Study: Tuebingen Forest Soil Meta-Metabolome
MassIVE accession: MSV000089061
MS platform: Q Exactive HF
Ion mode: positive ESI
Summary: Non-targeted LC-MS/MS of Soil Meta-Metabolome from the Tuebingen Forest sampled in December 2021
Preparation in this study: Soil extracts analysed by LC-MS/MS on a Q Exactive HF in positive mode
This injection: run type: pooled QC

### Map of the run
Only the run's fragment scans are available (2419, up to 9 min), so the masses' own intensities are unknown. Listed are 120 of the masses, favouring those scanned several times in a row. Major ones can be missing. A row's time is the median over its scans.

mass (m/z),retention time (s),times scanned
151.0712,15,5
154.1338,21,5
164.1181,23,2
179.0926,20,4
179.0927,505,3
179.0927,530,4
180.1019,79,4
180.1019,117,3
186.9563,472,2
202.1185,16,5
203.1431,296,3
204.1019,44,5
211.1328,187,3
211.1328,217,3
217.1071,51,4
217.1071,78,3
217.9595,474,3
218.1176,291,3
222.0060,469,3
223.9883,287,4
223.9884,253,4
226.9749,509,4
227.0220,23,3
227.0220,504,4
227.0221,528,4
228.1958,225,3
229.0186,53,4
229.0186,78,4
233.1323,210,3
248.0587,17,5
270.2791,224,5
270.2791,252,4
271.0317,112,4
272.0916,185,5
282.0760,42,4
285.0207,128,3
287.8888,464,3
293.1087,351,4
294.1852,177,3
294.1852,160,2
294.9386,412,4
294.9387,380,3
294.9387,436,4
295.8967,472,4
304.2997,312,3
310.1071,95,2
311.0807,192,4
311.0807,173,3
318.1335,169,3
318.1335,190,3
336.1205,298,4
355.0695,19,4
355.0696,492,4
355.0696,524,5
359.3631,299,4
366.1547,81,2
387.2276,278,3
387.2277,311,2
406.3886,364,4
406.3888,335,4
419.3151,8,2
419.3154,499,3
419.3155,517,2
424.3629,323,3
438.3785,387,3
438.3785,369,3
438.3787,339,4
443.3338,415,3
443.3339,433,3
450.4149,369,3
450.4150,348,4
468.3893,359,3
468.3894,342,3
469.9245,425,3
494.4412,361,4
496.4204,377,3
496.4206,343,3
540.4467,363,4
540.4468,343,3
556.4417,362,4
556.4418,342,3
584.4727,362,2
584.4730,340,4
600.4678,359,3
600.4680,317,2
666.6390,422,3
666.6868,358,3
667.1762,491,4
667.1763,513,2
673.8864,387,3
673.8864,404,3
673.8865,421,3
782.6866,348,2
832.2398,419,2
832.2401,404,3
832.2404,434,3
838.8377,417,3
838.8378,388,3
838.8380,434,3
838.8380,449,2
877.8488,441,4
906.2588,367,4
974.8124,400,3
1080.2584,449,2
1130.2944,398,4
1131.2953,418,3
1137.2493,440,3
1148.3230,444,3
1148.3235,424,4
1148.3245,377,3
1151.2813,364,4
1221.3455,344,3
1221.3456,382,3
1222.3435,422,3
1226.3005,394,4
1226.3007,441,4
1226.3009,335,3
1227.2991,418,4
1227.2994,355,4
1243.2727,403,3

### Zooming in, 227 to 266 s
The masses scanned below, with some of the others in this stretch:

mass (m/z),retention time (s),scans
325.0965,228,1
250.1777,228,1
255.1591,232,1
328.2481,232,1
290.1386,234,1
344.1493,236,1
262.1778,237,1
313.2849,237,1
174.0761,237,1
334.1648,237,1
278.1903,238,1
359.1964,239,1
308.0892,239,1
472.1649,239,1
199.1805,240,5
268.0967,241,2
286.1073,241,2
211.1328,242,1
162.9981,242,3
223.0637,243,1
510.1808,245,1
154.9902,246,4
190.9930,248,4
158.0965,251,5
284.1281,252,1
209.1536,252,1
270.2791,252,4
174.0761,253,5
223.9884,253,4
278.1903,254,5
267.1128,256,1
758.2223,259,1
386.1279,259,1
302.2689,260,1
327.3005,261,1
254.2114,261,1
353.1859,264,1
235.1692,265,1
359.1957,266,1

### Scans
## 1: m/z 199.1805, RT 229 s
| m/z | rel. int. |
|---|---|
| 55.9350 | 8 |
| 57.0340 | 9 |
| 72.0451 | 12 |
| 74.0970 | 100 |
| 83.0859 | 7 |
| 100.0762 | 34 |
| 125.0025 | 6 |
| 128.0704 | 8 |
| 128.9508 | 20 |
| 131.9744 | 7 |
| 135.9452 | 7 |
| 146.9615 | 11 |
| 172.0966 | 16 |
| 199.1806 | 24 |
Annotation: Likely formula C11H22N2O ([M+H]+, ion C11H23N2O+). Class: Organic carbonic acids and derivatives.
Peak formulas, by exact mass: 57.0340 = C3H5O+ | 72.0451 = C3H6NO+ | 74.0970 = C4H12N+ | 83.0859 = C6H11+ | 100.0762 = C5H10NO+ (loss of C6H13N) | 199.1806 = C11H23N2O+ precursor
Candidates for C11H22N2O [M+H]+, with the chance of each: 3-cyclohexyl-1,1-diethylurea, CCN(CC)C(=O)NC1CCCCC1, p=0.45 | none of these, p=0.55

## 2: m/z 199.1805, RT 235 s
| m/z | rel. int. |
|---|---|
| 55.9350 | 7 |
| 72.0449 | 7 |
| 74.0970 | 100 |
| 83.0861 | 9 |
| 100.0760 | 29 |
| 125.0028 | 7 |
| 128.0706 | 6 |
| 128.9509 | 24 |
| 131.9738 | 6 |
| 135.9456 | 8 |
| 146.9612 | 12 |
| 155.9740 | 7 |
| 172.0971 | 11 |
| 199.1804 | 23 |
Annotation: Likely formula C11H22N2O ([M+H]+, ion C11H23N2O+). Class: Organic carbonic acids and derivatives.
Peak formulas, by exact mass: 72.0449 = C3H6NO+ | 74.0970 = C4H12N+ | 83.0861 = C6H11+ | 100.0760 = C5H10NO+ (loss of C6H13N) | 199.1804 = C11H23N2O+ precursor
Candidates for C11H22N2O [M+H]+, with the chance of each: 3-cyclohexyl-1,1-diethylurea, CCN(CC)C(=O)NC1CCCCC1, p=0.45 | none of these, p=0.55

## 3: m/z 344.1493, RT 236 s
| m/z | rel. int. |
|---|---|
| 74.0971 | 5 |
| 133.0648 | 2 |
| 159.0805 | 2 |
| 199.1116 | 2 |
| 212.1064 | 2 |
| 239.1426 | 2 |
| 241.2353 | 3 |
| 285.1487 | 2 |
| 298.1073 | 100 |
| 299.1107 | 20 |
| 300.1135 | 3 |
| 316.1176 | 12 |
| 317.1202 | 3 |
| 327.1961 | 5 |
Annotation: Likely formula C19H21NO5 ([M+H]+, ion C19H22NO5+).
Peak formulas, by exact mass: 74.0971 = C4H12N+ | 298.1073 = C17H16NO4+ (loss of C2H6O)

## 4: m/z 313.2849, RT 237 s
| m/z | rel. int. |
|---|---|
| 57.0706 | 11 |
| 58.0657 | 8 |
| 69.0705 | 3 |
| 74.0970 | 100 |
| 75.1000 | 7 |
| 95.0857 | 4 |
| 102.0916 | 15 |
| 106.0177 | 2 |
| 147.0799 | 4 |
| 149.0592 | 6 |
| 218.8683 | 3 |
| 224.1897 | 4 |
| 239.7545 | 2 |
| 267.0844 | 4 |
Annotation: Tentative composition C18H37N2O2+.
Peak formulas, by exact mass: 57.0706 = C4H9+ | 58.0657 = C3H8N+ | 74.0970 = C4H12N+ | 95.0857 = C7H11+ | 102.0916 = C5H12NO+

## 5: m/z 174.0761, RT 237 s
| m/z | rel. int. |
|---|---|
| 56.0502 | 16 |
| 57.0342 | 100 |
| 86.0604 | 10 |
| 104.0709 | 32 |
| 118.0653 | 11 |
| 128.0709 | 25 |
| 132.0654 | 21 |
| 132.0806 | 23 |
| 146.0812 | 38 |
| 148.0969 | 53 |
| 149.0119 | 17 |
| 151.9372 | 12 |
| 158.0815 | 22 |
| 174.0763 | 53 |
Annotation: Composition C7H12NO4+; not identified further.
Peak formulas, by exact mass: 56.0502 = C3H6N+ | 57.0342 = C3H5O+ | 86.0604 = C4H8NO+ (loss of C3H4O3) | 104.0709 = C4H10NO2+ (loss of C3H2O2) | 128.0709 = C6H10NO2+ (loss of CH2O2) | 132.0654 = C5H10NO3+ (loss of C2H2O) | 146.0812 = C6H12NO3+ (loss of CO) | 174.0763 = C7H12NO4+ precursor

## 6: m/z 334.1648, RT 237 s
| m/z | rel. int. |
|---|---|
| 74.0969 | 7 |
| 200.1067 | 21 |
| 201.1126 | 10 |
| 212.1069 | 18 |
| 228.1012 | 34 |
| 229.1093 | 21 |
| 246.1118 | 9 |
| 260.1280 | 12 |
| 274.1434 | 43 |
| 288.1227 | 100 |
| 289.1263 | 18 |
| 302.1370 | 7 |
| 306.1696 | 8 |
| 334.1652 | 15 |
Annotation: Likely formula C18H23NO5 ([M+H]+, ion C18H24NO5+).

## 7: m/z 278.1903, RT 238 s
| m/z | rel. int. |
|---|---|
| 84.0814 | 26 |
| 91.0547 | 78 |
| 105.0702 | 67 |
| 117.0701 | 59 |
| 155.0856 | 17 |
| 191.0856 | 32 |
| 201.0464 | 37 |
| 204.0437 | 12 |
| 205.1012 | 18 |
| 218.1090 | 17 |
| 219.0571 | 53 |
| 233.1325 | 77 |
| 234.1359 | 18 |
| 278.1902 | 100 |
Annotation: Composition C20H24N+; not identified further. Class: Dibenzocycloheptenes.
Peak formulas, by exact mass: 84.0814 = C5H10N+ | 91.0547 = C7H7+ | 105.0702 = C8H9+ | 117.0701 = C9H9+ | 155.0856 = C12H11+ | 191.0856 = C15H11+ (loss of C5H13N) | 205.1012 = C16H13+ (loss of C4H11N) | 218.1090 = C17H14+• | 233.1325 = C18H17+ (loss of C2H7N) | 278.1902 = C20H24N+ precursor

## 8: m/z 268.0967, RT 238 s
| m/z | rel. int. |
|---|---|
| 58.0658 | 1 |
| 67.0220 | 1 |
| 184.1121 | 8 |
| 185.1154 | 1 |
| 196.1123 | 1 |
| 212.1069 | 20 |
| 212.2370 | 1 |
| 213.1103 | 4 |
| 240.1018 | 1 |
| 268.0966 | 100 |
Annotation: Composition C16H14NO3+; not identified further.
Peak formulas, by exact mass: 184.1121 = C13H14N+ (loss of C3O3) | 212.1069 = C14H14NO+ (loss of C2O2) | 240.1018 = C15H14NO2+ (loss of CO) | 268.0966 = C16H14NO3+ precursor

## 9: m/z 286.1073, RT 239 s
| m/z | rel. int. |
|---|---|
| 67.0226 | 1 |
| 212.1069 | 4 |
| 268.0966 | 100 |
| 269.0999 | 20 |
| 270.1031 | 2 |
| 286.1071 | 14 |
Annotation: [M+H]+ of C16H15NO4; a weak lead is Coumarin 343, O=C(O)c1cc2cc3c4c(c2oc1=O)CCCN4CCC3 or something close to it. Class: Coumarins and derivatives.
Peak formulas, by exact mass: 268.0966 = C16H14NO3+ (loss of H2O) | 286.1071 = C16H16NO4+ precursor
Candidates for C16H15NO4 [M+H]+, with the chance of each: Coumarin 343, O=C(O)c1cc2cc3c4c(c2oc1=O)CCCN4CCC3, p=0.49 | none of these, p=0.51

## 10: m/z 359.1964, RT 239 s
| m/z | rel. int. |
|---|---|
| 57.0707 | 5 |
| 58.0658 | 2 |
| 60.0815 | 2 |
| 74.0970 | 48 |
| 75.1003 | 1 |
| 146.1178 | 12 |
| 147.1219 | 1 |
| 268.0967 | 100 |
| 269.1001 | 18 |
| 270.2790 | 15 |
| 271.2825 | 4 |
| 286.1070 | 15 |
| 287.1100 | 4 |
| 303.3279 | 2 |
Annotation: Small ions: 146.1178 C7H16NO2+, 74.0970 C4H12N+. No confident formula. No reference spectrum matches.

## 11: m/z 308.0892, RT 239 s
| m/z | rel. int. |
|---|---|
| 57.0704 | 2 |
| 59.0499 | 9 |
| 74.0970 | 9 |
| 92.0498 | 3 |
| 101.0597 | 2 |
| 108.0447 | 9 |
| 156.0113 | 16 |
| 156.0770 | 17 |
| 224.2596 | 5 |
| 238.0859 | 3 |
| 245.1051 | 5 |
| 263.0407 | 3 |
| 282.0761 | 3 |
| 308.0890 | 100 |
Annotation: Elutes with scan 9, and the two masses fit one molecule, C16H15NO4, as [M+H]+ there and [M+Na]+ here. So this ion is probably C16H15NNaO4+.

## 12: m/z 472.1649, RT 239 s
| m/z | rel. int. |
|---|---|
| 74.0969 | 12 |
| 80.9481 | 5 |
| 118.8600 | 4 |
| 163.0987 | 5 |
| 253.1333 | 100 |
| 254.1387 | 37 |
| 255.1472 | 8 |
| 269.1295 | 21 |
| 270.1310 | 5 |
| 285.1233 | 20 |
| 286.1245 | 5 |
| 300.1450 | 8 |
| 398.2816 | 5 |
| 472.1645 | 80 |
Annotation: Small ions: 163.0987 C8H11N4+, 74.0969 C4H12N+. No confident formula. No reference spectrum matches.

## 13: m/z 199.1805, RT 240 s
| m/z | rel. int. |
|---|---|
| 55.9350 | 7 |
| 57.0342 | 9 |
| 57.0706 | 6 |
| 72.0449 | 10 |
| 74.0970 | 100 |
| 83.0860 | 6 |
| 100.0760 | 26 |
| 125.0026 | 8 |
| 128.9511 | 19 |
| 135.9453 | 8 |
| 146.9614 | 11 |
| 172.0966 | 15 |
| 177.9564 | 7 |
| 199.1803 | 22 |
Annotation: Likely formula C11H22N2O ([M+H]+, ion C11H23N2O+). Class: Organic carbonic acids and derivatives.
Peak formulas, by exact mass: 57.0342 = C3H5O+ | 57.0706 = C4H9+ | 72.0449 = C3H6NO+ | 74.0970 = C4H12N+ | 83.0860 = C6H11+ | 100.0760 = C5H10NO+ (loss of C6H13N) | 199.1803 = C11H23N2O+ precursor
Candidates for C11H22N2O [M+H]+, with the chance of each: 3-cyclohexyl-1,1-diethylurea, CCN(CC)C(=O)NC1CCCCC1, p=0.45 | none of these, p=0.55

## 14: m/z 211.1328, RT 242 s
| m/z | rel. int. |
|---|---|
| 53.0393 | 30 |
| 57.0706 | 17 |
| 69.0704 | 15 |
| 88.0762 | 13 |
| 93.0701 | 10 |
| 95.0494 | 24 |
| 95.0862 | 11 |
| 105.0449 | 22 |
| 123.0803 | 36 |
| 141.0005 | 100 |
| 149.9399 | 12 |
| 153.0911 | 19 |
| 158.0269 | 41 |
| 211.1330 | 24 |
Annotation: Likely formula C12H18O3 ([M+H]+, ion C12H19O3+).

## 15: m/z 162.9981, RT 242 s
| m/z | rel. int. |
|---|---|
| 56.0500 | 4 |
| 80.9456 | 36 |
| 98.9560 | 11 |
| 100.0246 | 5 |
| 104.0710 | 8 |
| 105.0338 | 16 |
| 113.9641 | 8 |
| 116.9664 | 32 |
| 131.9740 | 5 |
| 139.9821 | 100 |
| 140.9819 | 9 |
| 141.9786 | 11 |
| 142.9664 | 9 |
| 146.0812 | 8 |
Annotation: Likely inorganic or metal-containing ion.

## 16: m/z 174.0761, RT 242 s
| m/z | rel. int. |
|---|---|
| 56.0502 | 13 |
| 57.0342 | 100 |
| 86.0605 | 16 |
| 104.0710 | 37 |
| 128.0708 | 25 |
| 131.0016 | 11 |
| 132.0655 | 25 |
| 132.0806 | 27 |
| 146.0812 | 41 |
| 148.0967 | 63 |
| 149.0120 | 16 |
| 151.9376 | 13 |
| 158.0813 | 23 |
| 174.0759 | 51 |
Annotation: Composition C7H12NO4+; not identified further.
Peak formulas, by exact mass: 56.0502 = C3H6N+ | 57.0342 = C3H5O+ | 86.0605 = C4H8NO+ (loss of C3H4O3) | 104.0710 = C4H10NO2+ (loss of C3H2O2) | 128.0708 = C6H10NO2+ (loss of CH2O2) | 132.0655 = C5H10NO3+ (loss of C2H2O) | 146.0812 = C6H12NO3+ (loss of CO) | 174.0759 = C7H12NO4+ precursor

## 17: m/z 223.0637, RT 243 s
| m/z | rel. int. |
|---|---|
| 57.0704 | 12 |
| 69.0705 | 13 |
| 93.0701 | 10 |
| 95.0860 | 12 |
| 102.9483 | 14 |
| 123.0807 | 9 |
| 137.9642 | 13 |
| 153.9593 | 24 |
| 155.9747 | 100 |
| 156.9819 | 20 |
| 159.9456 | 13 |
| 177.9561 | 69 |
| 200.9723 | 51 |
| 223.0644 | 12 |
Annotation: Likely chromium adduct ion: CrC6H19O5+.

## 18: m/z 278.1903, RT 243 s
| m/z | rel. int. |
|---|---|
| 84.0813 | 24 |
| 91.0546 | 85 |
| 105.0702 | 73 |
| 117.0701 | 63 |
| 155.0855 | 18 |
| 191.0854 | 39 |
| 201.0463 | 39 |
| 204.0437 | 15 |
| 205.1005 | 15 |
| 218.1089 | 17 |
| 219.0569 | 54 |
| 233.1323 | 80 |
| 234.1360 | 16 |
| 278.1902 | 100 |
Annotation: Composition C20H24N+; not identified further. Class: Dibenzocycloheptenes.
Peak formulas, by exact mass: 84.0813 = C5H10N+ | 91.0546 = C7H7+ | 105.0702 = C8H9+ | 117.0701 = C9H9+ | 155.0855 = C12H11+ | 191.0854 = C15H11+ (loss of C5H13N) | 218.1089 = C17H14+• | 233.1323 = C18H17+ (loss of C2H7N) | 278.1902 = C20H24N+ precursor

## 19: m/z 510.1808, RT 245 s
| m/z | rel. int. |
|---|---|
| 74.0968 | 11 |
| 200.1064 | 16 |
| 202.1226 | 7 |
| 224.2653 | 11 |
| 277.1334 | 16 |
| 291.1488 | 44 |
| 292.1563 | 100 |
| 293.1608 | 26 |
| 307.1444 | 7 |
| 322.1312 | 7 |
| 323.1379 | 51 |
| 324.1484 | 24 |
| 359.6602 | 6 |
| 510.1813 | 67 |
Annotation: Small ions: 74.0968 C4H12N+. No confident formula. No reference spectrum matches.

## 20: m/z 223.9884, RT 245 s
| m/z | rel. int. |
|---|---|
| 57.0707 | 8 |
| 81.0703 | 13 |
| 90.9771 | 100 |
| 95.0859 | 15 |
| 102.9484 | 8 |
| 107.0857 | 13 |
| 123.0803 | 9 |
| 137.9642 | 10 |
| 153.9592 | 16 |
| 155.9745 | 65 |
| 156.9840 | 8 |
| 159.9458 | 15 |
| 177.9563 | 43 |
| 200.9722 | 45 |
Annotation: Likely inorganic or metal-containing ion.

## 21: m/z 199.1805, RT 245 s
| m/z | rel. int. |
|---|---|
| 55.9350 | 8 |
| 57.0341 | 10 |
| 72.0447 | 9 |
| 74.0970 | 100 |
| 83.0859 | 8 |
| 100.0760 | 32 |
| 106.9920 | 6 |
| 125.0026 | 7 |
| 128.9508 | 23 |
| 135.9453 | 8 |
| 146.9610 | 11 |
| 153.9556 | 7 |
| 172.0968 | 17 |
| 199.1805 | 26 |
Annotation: Likely formula C11H22N2O ([M+H]+, ion C11H23N2O+). Class: Organic carbonic acids and derivatives.
Peak formulas, by exact mass: 57.0341 = C3H5O+ | 72.0447 = C3H6NO+ | 74.0970 = C4H12N+ | 83.0859 = C6H11+ | 100.0760 = C5H10NO+ (loss of C6H13N) | 199.1805 = C11H23N2O+ precursor
Candidates for C11H22N2O [M+H]+, with the chance of each: 3-cyclohexyl-1,1-diethylurea, CCN(CC)C(=O)NC1CCCCC1, p=0.45 | none of these, p=0.55

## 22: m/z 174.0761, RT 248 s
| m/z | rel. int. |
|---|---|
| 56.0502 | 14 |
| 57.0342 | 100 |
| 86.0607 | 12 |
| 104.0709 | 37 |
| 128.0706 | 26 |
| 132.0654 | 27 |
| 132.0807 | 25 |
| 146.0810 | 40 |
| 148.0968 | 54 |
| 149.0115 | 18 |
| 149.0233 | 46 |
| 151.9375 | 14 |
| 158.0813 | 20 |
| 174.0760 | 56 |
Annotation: Composition C7H12NO4+; not identified further.
Peak formulas, by exact mass: 56.0502 = C3H6N+ | 57.0342 = C3H5O+ | 86.0607 = C4H8NO+ (loss of C3H4O3) | 104.0709 = C4H10NO2+ (loss of C3H2O2) | 128.0706 = C6H10NO2+ (loss of CH2O2) | 132.0654 = C5H10NO3+ (loss of C2H2O) | 146.0810 = C6H12NO3+ (loss of CO) | 174.0760 = C7H12NO4+ precursor

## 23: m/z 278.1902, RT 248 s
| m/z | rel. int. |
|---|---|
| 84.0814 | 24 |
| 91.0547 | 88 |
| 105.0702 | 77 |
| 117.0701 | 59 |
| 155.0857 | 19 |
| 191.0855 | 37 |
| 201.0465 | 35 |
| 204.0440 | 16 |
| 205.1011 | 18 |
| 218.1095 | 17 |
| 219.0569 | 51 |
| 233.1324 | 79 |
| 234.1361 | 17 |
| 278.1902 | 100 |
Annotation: Composition C20H24N+; not identified further. Class: Dibenzocycloheptenes.
Peak formulas, by exact mass: 84.0814 = C5H10N+ | 91.0547 = C7H7+ | 105.0702 = C8H9+ | 117.0701 = C9H9+ | 155.0857 = C12H11+ | 191.0855 = C15H11+ (loss of C5H13N) | 205.1011 = C16H13+ (loss of C4H11N) | 218.1095 = C17H14+• | 233.1324 = C18H17+ (loss of C2H7N) | 278.1902 = C20H24N+ precursor

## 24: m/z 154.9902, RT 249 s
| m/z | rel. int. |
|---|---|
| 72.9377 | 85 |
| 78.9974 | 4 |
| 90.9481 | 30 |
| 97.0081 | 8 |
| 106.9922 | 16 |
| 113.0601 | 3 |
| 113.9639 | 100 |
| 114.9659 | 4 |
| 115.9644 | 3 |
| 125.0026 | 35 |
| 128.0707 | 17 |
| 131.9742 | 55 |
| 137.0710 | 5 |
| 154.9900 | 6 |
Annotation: Likely iron adduct ion: FeC4H7N2O+.

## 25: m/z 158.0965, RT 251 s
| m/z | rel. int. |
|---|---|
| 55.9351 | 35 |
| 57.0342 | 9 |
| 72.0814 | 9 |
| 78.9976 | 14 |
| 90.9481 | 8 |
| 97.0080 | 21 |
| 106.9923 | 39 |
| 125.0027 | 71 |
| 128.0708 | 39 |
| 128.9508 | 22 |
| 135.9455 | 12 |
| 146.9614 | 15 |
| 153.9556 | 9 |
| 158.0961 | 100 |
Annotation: No confident formula. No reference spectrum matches.

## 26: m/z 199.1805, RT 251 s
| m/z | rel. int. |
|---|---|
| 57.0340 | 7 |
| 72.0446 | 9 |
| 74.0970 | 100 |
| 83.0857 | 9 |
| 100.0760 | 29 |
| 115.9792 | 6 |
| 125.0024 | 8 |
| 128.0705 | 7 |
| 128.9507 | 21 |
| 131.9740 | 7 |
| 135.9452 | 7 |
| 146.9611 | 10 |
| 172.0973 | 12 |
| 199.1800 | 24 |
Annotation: Likely formula C11H22N2O ([M+H]+, ion C11H23N2O+). Class: Organic carbonic acids and derivatives.
Peak formulas, by exact mass: 57.0340 = C3H5O+ | 72.0446 = C3H6NO+ | 74.0970 = C4H12N+ | 83.0857 = C6H11+ | 100.0760 = C5H10NO+ (loss of C6H13N) | 199.1800 = C11H23N2O+ precursor
Candidates for C11H22N2O [M+H]+, with the chance of each: 3-cyclohexyl-1,1-diethylurea, CCN(CC)C(=O)NC1CCCCC1, p=0.45 | none of these, p=0.55

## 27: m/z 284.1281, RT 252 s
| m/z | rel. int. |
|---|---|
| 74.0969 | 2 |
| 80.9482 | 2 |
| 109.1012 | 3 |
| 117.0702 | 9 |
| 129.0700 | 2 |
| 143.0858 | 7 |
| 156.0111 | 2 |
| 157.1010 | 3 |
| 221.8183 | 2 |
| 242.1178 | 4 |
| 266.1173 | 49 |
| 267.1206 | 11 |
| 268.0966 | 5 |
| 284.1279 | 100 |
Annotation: Tentative composition C17H18NO3+. This spectrum alone may not be enough to confirm it.
Peak formulas, by exact mass: 109.1012 = C8H13+ | 117.0702 = C9H9+ | 129.0700 = C10H9+ | 143.0858 = C11H11+ | 157.1010 = C12H13+ | 242.1178 = C15H16NO2+ (loss of C2H2O) | 266.1173 = C17H16NO2+ (loss of H2O) | 268.0966 = C16H14NO3+ (loss of CH4) | 284.1279 = C17H18NO3+ precursor

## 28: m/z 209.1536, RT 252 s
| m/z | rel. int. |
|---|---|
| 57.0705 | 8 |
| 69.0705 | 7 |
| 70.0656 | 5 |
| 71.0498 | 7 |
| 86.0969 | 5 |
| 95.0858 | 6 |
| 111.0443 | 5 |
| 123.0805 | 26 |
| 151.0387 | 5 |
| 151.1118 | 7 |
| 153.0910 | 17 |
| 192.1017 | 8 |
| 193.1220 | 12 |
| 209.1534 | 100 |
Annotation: Losses from the precursor: C4H8 to 153.0910. Small ions: 151.1118 C10H15O+, 123.0805 C8H11O+, 111.0443 C6H7O2+, 95.0858 C7H11+, 86.0969 C5H12N+, 71.0498 C4H7O+, 69.0705 C5H9+, 57.0705 C4H9+. Commonly read as 86.0969 (leucine or isoleucine immonium), though other structures fit. No confident formula. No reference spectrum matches.

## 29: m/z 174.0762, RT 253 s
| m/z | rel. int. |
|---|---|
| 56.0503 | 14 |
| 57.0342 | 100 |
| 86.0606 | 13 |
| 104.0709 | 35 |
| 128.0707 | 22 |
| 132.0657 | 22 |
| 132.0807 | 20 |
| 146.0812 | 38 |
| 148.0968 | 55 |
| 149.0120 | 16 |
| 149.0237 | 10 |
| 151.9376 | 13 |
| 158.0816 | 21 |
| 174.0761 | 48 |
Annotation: Composition C7H12NO4+; not identified further.
Peak formulas, by exact mass: 56.0503 = C3H6N+ | 57.0342 = C3H5O+ | 86.0606 = C4H8NO+ (loss of C3H4O3) | 104.0709 = C4H10NO2+ (loss of C3H2O2) | 128.0707 = C6H10NO2+ (loss of CH2O2) | 132.0657 = C5H10NO3+ (loss of C2H2O) | 146.0812 = C6H12NO3+ (loss of CO) | 174.0761 = C7H12NO4+ precursor

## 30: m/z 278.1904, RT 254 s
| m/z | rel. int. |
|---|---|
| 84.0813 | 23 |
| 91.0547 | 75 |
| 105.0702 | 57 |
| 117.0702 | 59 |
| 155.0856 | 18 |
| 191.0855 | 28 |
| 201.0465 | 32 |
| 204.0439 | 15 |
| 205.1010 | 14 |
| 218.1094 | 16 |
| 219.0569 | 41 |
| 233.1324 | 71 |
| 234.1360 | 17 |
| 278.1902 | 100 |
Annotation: Composition C20H24N+; not identified further. Class: Dibenzocycloheptenes.
Peak formulas, by exact mass: 84.0813 = C5H10N+ | 91.0547 = C7H7+ | 105.0702 = C8H9+ | 117.0702 = C9H9+ | 155.0856 = C12H11+ | 191.0855 = C15H11+ (loss of C5H13N) | 205.1010 = C16H13+ (loss of C4H11N) | 218.1094 = C17H14+• | 233.1324 = C18H17+ (loss of C2H7N) | 278.1902 = C20H24N+ precursor

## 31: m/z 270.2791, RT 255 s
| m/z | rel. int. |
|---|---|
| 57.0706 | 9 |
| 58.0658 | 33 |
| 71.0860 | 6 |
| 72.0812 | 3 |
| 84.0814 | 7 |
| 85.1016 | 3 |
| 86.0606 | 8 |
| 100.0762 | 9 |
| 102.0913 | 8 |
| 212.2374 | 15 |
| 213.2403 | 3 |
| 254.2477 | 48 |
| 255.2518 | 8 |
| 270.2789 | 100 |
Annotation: Composition C17H36NO+; not identified further.
Peak formulas, by exact mass: 57.0706 = C4H9+ | 58.0658 = C3H8N+ | 71.0860 = C5H11+ | 72.0812 = C4H10N+ | 84.0814 = C5H10N+ | 85.1016 = C6H13+ | 86.0606 = C4H8NO+ | 100.0762 = C5H10NO+ | 102.0913 = C5H12NO+ | 212.2374 = C14H30N+ (loss of C3H6O) | 254.2477 = C16H32NO+ (loss of CH4) | 270.2789 = C17H36NO+ precursor

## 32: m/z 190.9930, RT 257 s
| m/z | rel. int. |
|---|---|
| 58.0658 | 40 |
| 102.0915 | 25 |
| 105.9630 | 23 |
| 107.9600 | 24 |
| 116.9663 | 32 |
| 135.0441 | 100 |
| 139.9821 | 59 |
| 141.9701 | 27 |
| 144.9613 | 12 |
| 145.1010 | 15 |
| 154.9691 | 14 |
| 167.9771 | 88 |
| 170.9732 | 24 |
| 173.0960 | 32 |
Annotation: Likely inorganic or metal-containing ion.

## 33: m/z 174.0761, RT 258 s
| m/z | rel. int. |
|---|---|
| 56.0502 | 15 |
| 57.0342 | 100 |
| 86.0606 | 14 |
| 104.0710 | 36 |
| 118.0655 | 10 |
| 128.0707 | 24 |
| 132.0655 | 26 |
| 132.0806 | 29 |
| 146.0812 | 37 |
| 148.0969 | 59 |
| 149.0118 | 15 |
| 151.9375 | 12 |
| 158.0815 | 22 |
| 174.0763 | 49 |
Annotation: Composition C7H12NO4+; not identified further.
Peak formulas, by exact mass: 56.0502 = C3H6N+ | 57.0342 = C3H5O+ | 86.0606 = C4H8NO+ (loss of C3H4O3) | 104.0710 = C4H10NO2+ (loss of C3H2O2) | 128.0707 = C6H10NO2+ (loss of CH2O2) | 132.0655 = C5H10NO3+ (loss of C2H2O) | 146.0812 = C6H12NO3+ (loss of CO) | 174.0763 = C7H12NO4+ precursor

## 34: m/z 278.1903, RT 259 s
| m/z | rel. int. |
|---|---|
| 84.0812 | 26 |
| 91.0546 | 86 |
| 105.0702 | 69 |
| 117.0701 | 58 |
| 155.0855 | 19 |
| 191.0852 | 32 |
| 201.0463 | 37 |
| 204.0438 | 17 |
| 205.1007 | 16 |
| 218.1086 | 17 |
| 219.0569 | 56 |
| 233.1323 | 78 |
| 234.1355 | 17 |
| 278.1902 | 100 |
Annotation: Composition C20H24N+; not identified further. Class: Dibenzocycloheptenes.
Peak formulas, by exact mass: 84.0812 = C5H10N+ | 91.0546 = C7H7+ | 105.0702 = C8H9+ | 117.0701 = C9H9+ | 155.0855 = C12H11+ | 191.0852 = C15H11+ (loss of C5H13N) | 218.1086 = C17H14+• | 233.1323 = C18H17+ (loss of C2H7N) | 278.1902 = C20H24N+ precursor

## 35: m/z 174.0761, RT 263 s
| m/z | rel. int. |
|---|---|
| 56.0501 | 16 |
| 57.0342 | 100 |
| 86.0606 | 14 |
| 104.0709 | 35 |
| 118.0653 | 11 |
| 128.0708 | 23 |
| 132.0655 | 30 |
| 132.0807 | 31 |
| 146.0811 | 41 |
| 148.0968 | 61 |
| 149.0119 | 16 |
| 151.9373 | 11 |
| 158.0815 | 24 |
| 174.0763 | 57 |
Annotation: Composition C7H12NO4+; not identified further.
Peak formulas, by exact mass: 56.0501 = C3H6N+ | 57.0342 = C3H5O+ | 86.0606 = C4H8NO+ (loss of C3H4O3) | 104.0709 = C4H10NO2+ (loss of C3H2O2) | 128.0708 = C6H10NO2+ (loss of CH2O2) | 132.0655 = C5H10NO3+ (loss of C2H2O) | 146.0811 = C6H12NO3+ (loss of CO) | 174.0763 = C7H12NO4+ precursor

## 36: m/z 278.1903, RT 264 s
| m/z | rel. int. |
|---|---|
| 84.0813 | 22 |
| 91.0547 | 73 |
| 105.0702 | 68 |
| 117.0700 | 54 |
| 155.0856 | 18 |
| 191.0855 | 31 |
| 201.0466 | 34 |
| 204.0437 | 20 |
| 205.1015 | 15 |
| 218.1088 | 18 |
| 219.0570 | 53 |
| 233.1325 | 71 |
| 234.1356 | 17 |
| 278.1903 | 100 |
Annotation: Composition C20H24N+; not identified further. Class: Dibenzocycloheptenes.
Peak formulas, by exact mass: 84.0813 = C5H10N+ | 91.0547 = C7H7+ | 105.0702 = C8H9+ | 117.0700 = C9H9+ | 155.0856 = C12H11+ | 191.0855 = C15H11+ (loss of C5H13N) | 205.1015 = C16H13+ (loss of C4H11N) | 218.1088 = C17H14+• | 233.1325 = C18H17+ (loss of C2H7N) | 278.1903 = C20H24N+ precursor

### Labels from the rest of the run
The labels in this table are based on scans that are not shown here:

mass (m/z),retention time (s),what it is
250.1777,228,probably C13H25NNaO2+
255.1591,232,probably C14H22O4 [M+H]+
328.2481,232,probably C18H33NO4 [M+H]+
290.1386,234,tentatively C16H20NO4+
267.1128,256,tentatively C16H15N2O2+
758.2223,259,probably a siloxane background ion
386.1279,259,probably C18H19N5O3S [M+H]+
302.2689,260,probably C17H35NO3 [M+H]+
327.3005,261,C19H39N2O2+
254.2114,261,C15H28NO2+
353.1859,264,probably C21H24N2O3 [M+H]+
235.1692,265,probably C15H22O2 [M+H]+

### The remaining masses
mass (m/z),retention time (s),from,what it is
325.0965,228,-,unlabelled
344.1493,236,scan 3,probably C19H21NO5 [M+H]+
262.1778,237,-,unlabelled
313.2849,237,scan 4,tentatively C18H37N2O2+
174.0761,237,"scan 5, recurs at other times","C7H12NO4+ (perhaps background, or a peak's tail)"
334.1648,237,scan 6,probably C18H23NO5 [M+H]+
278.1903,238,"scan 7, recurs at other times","C20H24N+ (perhaps background, or a peak's tail)"
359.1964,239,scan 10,unlabelled
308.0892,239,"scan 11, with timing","probably [M+Na]+ of the molecule that gives 286.1073 (tentatively Coumarin 343 or an isomer), usually a lab contaminant"
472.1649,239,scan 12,unlabelled
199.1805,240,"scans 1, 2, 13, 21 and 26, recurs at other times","probably C11H22N2O [M+H]+ (perhaps background, or a peak's tail)"
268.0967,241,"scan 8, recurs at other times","C16H14NO3+ (perhaps background, or a peak's tail)"
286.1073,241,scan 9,"tentatively Coumarin 343 or an isomer, C16H15NO4 [M+H]+, usually a lab contaminant"
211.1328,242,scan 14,probably C12H18O3 [M+H]+
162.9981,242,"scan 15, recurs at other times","probably an inorganic or metal-containing ion (perhaps background, or a peak's tail)"
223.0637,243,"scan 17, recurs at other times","probably a chromium adduct ion (perhaps background, or a peak's tail)"
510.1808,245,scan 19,unlabelled
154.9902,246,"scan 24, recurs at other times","probably an iron adduct ion (perhaps background, or a peak's tail)"
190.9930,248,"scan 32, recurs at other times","probably an inorganic or metal-containing ion (perhaps background, or a peak's tail)"
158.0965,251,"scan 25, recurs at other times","unlabelled (perhaps background, or a peak's tail)"
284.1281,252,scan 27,tentatively C17H18NO3+
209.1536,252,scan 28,unlabelled
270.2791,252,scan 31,C17H36NO+
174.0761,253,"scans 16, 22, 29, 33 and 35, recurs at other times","C7H12NO4+ (perhaps background, or a peak's tail)"
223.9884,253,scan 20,probably an inorganic or metal-containing ion
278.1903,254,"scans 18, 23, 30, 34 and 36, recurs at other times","C20H24N+ (perhaps background, or a peak's tail)"
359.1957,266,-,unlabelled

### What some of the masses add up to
- At 241 s, 2 masses probably come from one molecule, tentatively Coumarin 343 or an isomer (C16H15NO4), usually a lab contaminant: 286.1073 [M+H]+ and 308.0892 [M+Na]+.